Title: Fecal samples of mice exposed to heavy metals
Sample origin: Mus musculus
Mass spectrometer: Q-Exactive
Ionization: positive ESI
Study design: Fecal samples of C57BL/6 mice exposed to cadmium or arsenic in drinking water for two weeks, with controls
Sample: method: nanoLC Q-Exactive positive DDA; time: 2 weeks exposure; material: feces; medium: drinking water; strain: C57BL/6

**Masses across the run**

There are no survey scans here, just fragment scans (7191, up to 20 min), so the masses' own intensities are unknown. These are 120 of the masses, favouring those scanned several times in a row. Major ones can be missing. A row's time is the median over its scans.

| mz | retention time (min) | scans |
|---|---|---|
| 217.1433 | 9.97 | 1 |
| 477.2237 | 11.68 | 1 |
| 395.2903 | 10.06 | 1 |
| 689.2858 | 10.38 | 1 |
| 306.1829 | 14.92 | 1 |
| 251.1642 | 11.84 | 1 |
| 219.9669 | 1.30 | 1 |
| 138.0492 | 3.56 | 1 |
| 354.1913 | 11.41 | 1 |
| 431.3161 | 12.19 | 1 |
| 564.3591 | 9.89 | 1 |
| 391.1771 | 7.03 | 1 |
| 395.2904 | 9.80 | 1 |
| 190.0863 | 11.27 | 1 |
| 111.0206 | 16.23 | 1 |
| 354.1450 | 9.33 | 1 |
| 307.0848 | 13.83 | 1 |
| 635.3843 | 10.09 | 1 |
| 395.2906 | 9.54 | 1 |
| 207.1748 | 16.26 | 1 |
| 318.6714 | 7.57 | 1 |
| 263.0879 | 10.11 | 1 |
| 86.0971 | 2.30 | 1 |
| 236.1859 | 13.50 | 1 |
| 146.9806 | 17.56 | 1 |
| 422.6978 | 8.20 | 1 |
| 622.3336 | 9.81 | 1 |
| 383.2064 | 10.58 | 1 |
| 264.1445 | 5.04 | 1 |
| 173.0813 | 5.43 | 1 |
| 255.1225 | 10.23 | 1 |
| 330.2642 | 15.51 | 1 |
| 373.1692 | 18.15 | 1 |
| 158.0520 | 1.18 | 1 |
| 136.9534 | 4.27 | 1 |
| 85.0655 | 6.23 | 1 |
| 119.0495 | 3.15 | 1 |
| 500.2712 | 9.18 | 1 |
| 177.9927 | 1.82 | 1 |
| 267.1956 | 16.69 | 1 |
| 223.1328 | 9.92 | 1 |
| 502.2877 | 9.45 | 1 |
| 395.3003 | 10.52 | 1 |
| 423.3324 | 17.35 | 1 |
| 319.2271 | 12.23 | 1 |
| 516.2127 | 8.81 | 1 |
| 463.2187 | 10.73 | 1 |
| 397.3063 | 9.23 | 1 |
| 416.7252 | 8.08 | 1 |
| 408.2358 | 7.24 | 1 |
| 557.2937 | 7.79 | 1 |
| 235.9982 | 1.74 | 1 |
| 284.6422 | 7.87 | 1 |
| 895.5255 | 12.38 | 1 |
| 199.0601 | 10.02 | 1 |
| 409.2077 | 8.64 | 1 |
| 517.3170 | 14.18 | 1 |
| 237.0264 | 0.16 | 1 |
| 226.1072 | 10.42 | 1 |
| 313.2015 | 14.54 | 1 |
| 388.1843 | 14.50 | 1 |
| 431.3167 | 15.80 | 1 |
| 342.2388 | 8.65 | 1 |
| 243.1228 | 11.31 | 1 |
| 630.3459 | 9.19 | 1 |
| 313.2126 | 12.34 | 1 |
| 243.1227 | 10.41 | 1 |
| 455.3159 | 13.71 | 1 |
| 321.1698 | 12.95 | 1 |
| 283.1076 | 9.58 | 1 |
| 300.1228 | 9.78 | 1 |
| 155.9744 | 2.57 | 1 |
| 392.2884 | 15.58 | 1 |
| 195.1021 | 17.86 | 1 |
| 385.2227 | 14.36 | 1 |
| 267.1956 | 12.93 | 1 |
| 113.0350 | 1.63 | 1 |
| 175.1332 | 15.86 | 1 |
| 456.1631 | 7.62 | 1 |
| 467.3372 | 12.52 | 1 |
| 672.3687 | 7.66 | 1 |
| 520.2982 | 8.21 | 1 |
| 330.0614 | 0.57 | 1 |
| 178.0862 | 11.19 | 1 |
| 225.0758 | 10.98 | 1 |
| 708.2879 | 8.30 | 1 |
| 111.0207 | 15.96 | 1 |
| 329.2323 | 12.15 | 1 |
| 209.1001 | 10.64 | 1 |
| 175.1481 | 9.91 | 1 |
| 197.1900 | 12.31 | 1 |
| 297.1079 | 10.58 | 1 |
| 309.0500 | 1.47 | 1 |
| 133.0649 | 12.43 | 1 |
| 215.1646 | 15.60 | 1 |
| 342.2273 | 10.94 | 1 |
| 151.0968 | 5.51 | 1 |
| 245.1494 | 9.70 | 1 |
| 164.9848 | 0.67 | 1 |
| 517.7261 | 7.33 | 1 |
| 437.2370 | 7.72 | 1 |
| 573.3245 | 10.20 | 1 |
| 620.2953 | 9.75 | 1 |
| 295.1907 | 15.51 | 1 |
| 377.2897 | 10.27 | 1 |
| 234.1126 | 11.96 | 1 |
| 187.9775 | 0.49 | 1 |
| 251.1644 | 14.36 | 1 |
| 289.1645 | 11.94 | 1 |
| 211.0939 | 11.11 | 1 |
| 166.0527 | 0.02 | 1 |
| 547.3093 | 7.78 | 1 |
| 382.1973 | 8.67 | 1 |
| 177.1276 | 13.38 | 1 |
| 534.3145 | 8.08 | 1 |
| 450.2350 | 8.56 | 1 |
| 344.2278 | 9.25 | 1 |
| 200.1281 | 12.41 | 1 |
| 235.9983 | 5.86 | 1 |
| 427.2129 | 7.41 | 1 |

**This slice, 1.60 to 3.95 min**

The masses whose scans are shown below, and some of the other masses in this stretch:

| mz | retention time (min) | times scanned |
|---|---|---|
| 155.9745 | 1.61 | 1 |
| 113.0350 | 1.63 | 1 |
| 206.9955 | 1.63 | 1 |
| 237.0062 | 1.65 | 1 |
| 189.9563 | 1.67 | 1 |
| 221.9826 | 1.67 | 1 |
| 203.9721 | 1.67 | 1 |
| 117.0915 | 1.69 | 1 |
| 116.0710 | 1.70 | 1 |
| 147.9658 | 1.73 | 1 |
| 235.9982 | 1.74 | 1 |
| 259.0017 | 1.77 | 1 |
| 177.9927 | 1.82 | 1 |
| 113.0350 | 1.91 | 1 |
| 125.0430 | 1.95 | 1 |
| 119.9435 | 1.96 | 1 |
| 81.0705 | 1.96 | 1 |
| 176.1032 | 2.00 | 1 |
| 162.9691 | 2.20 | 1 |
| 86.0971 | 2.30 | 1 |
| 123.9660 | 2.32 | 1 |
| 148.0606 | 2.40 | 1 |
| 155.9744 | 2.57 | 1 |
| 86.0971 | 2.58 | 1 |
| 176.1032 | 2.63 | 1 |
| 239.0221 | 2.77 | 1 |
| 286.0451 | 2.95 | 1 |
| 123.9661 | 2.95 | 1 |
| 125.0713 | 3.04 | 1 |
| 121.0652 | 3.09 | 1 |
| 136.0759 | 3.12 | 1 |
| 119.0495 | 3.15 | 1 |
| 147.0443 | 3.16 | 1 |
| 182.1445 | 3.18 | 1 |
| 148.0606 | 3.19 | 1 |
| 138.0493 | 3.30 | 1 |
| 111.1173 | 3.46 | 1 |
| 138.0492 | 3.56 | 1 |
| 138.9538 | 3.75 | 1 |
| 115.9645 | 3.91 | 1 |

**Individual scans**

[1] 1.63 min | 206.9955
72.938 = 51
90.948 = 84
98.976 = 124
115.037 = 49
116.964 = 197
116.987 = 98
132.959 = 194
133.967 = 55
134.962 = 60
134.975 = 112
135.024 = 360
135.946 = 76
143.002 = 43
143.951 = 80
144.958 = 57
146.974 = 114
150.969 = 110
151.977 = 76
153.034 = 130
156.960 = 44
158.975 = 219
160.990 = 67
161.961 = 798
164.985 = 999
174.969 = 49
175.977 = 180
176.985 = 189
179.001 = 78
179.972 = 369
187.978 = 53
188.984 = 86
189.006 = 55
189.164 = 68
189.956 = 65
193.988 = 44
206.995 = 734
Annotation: Likely inorganic or metal-containing ion.

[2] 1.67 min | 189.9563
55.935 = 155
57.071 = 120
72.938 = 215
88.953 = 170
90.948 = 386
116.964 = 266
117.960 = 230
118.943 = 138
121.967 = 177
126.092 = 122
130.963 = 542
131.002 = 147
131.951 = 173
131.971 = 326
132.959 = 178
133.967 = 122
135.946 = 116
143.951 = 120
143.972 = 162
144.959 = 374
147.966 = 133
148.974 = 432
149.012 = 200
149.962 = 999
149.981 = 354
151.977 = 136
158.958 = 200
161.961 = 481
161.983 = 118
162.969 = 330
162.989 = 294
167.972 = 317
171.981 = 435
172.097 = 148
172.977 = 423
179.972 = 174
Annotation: Likely inorganic or metal-containing ion.

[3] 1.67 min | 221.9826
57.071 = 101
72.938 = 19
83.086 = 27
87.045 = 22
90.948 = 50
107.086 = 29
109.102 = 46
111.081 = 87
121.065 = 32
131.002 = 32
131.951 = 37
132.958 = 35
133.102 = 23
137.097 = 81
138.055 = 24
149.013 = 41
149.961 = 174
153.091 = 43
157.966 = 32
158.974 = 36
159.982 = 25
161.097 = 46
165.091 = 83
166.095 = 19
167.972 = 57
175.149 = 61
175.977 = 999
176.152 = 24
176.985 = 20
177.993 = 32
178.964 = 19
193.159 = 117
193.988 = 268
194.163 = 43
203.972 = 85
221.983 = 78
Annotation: Likely iron adduct ion: FeC5H10O6+.

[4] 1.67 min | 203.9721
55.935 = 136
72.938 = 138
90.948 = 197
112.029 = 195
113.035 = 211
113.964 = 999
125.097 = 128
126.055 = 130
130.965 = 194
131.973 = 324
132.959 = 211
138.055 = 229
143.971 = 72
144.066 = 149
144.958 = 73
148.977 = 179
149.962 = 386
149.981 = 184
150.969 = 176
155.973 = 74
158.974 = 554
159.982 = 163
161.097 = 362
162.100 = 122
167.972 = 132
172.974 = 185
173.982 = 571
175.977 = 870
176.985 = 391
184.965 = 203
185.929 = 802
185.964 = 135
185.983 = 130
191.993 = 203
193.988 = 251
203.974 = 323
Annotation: Likely inorganic or metal-containing ion.

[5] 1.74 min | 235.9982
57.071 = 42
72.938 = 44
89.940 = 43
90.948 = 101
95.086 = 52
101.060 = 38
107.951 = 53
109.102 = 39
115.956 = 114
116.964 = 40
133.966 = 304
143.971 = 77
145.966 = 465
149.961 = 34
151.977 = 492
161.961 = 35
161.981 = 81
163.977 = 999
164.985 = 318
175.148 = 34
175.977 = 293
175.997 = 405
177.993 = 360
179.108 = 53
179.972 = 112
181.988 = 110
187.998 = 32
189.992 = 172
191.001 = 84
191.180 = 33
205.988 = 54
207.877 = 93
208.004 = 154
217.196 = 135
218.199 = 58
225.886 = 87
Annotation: Likely inorganic or metal-containing ion.

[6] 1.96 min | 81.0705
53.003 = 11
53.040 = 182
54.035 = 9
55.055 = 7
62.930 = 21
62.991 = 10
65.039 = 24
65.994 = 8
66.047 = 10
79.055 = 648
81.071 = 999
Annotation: Composition C6H9+; not identified further.

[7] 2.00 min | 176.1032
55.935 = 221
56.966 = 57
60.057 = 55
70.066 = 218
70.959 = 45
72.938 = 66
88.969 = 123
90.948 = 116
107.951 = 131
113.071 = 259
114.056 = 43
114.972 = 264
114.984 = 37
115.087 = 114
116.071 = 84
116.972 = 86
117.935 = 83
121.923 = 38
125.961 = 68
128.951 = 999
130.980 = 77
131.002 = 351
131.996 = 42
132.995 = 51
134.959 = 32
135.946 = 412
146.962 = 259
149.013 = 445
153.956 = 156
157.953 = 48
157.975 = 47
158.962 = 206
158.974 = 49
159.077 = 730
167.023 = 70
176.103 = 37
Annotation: Composition C6H14N3O3+; not identified further. Some main peaks are unassigned, so the spectrum may be mixed.

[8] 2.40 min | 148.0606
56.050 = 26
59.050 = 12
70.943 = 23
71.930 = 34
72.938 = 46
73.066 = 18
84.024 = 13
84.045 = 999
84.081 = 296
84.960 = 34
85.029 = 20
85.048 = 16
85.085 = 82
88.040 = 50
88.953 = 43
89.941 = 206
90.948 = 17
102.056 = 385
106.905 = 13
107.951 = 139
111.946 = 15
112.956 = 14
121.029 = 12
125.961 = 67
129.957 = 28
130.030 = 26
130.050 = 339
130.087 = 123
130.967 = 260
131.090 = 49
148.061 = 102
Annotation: Likely glutamic acid, NC(CCC(=O)O)C(=O)O (C5H9NO4, [M+H]+). Class: Carboxylic acids and derivatives. A better scan would help confirm this.
Fragment ions:
- 148.061 = C5H10NO4+ precursor
- 130.050 = C5H8NO3+ loss of H2O
- 102.056 = C4H8NO2+ loss of CH2O2
- 88.040 = C3H6NO2+ loss of C2H4O2
- 84.045 = C4H6NO+ loss of CH2O2 + H2O
Candidates for C5H9NO4 [M+H]+, with the chance of each:
- glutamic acid, NC(CCC(=O)O)C(=O)O (89%)
- not listed (11%)

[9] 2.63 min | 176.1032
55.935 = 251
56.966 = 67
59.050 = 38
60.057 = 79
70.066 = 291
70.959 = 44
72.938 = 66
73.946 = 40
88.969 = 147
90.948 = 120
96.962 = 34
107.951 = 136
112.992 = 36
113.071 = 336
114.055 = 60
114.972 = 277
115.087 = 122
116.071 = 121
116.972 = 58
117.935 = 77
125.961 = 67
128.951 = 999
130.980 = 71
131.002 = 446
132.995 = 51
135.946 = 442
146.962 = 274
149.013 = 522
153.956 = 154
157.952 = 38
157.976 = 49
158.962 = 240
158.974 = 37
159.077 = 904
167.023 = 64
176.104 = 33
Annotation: Composition C6H14N3O3+; not identified further. Some main peaks are unassigned, so the spectrum may be mixed.

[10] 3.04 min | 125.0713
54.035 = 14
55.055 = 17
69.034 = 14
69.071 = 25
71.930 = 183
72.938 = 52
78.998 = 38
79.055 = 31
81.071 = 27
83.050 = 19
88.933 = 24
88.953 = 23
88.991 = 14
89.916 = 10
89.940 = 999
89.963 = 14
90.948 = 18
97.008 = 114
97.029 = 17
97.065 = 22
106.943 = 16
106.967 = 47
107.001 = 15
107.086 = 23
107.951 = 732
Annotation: Ion formula probably C6H9N2O+. This spectrum alone may not be enough to confirm it. Some main peaks are unassigned, so the spectrum may be mixed.

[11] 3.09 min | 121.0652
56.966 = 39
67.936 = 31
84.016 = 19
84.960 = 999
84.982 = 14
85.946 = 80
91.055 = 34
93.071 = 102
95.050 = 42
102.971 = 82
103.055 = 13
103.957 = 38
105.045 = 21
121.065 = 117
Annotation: Composition C8H9O+; not identified further. Another ion of the same compound would help confirm this. Some main peaks are unassigned, so the spectrum may be mixed.

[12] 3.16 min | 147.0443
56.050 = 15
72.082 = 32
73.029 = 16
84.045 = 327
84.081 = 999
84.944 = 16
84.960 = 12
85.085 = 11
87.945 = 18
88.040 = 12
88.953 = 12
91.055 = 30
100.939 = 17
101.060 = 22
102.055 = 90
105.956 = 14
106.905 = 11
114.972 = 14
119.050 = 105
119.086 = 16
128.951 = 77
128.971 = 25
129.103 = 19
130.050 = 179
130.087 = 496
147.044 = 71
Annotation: Mass differences fit CO to 119.050. By mass alone: 84.081 C5H10N+, 84.045 C4H6NO+. Often a marker: 84.081 (lysine or pipecolate immonium), 84.045 (glutamate or glutamine fragment); isomers are possible. Formula: undetermined. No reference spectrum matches.

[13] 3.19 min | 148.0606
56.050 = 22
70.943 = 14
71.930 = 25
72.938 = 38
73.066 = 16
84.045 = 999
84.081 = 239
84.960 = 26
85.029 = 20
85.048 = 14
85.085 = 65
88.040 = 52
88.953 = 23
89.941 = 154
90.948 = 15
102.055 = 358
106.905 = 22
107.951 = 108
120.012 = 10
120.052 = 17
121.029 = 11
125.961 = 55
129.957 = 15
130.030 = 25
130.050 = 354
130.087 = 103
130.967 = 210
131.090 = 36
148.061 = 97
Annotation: Likely glutamic acid, NC(CCC(=O)O)C(=O)O (C5H9NO4, [M+H]+).
Fragment ions:
- 148.061 = C5H10NO4+ precursor
- 130.050 = C5H8NO3+ loss of H2O
- 102.055 = C4H8NO2+ loss of CH2O2
- 88.040 = C3H6NO2+ loss of C2H4O2
- 84.045 = C4H6NO+ loss of CH2O2 + H2O
Candidates for C5H9NO4 [M+H]+, with the chance of each:
- glutamic acid, NC(CCC(=O)O)C(=O)O (90%)
- not listed (10%)

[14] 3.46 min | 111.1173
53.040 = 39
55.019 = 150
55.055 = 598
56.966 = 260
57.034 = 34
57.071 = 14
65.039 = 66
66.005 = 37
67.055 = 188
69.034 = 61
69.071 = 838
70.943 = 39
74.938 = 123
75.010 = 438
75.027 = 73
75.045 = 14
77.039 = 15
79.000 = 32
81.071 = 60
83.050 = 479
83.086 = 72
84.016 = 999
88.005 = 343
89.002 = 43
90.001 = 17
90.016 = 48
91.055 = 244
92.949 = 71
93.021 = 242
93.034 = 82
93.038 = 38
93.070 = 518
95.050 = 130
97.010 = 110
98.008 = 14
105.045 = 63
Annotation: Ion formula probably C8H15+.

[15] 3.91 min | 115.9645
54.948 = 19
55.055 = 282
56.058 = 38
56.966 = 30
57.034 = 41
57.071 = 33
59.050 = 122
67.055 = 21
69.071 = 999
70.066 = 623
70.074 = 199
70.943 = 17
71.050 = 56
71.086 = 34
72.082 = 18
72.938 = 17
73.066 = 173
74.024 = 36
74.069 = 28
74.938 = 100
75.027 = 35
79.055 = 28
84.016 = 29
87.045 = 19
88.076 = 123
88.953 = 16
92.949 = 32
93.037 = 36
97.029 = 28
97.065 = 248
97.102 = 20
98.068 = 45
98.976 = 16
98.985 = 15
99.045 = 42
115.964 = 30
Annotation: Formula: undetermined. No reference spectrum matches.

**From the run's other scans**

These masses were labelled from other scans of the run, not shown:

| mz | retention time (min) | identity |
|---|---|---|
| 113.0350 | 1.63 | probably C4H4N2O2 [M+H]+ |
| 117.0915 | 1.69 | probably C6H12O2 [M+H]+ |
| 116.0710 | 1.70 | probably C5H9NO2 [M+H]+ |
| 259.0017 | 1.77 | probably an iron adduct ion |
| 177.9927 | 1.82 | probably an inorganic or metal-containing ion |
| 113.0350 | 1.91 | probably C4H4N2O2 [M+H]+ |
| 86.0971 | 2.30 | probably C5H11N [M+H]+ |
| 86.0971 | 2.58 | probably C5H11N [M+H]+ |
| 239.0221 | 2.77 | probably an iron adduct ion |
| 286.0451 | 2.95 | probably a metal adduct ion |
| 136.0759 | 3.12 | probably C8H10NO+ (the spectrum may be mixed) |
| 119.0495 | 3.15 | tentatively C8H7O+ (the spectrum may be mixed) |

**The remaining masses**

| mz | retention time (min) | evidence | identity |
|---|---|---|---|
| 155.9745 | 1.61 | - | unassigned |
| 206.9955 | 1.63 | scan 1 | probably an inorganic or metal-containing ion |
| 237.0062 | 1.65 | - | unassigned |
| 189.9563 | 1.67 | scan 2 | probably an inorganic or metal-containing ion |
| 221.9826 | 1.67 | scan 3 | probably an iron adduct ion |
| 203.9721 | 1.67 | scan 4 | probably an inorganic or metal-containing ion |
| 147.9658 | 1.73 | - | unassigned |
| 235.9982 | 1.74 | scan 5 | probably an inorganic or metal-containing ion |
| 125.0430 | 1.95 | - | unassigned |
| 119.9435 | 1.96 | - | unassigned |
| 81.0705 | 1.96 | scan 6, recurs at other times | probably C6H9+ (perhaps background, or a peak's tail) |
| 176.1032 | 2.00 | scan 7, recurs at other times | probably C6H14N3O3+ (the spectrum may be mixed) (perhaps background, or a peak's tail) |
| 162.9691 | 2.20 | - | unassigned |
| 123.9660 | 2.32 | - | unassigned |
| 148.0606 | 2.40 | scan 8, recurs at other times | likely glutamic acid, C5H9NO4 [M+H]+ (perhaps background, or a peak's tail) |
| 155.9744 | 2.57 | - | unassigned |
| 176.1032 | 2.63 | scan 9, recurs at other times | probably C6H14N3O3+ (the spectrum may be mixed) (perhaps background, or a peak's tail) |
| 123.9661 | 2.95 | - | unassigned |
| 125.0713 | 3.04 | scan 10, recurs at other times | tentatively C6H9N2O+ (the spectrum may be mixed) (perhaps background, or a peak's tail) |
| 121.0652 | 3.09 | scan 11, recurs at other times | probably C8H9O+ (the spectrum may be mixed) (perhaps background, or a peak's tail) |
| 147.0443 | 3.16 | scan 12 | unassigned |
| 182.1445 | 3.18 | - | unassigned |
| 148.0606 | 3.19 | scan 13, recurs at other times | likely glutamic acid, C5H9NO4 [M+H]+ (perhaps background, or a peak's tail) |
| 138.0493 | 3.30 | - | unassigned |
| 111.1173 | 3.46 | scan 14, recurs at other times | tentatively C8H15+ (perhaps background, or a peak's tail) |
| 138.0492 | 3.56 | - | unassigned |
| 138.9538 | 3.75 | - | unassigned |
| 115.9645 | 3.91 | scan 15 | unassigned |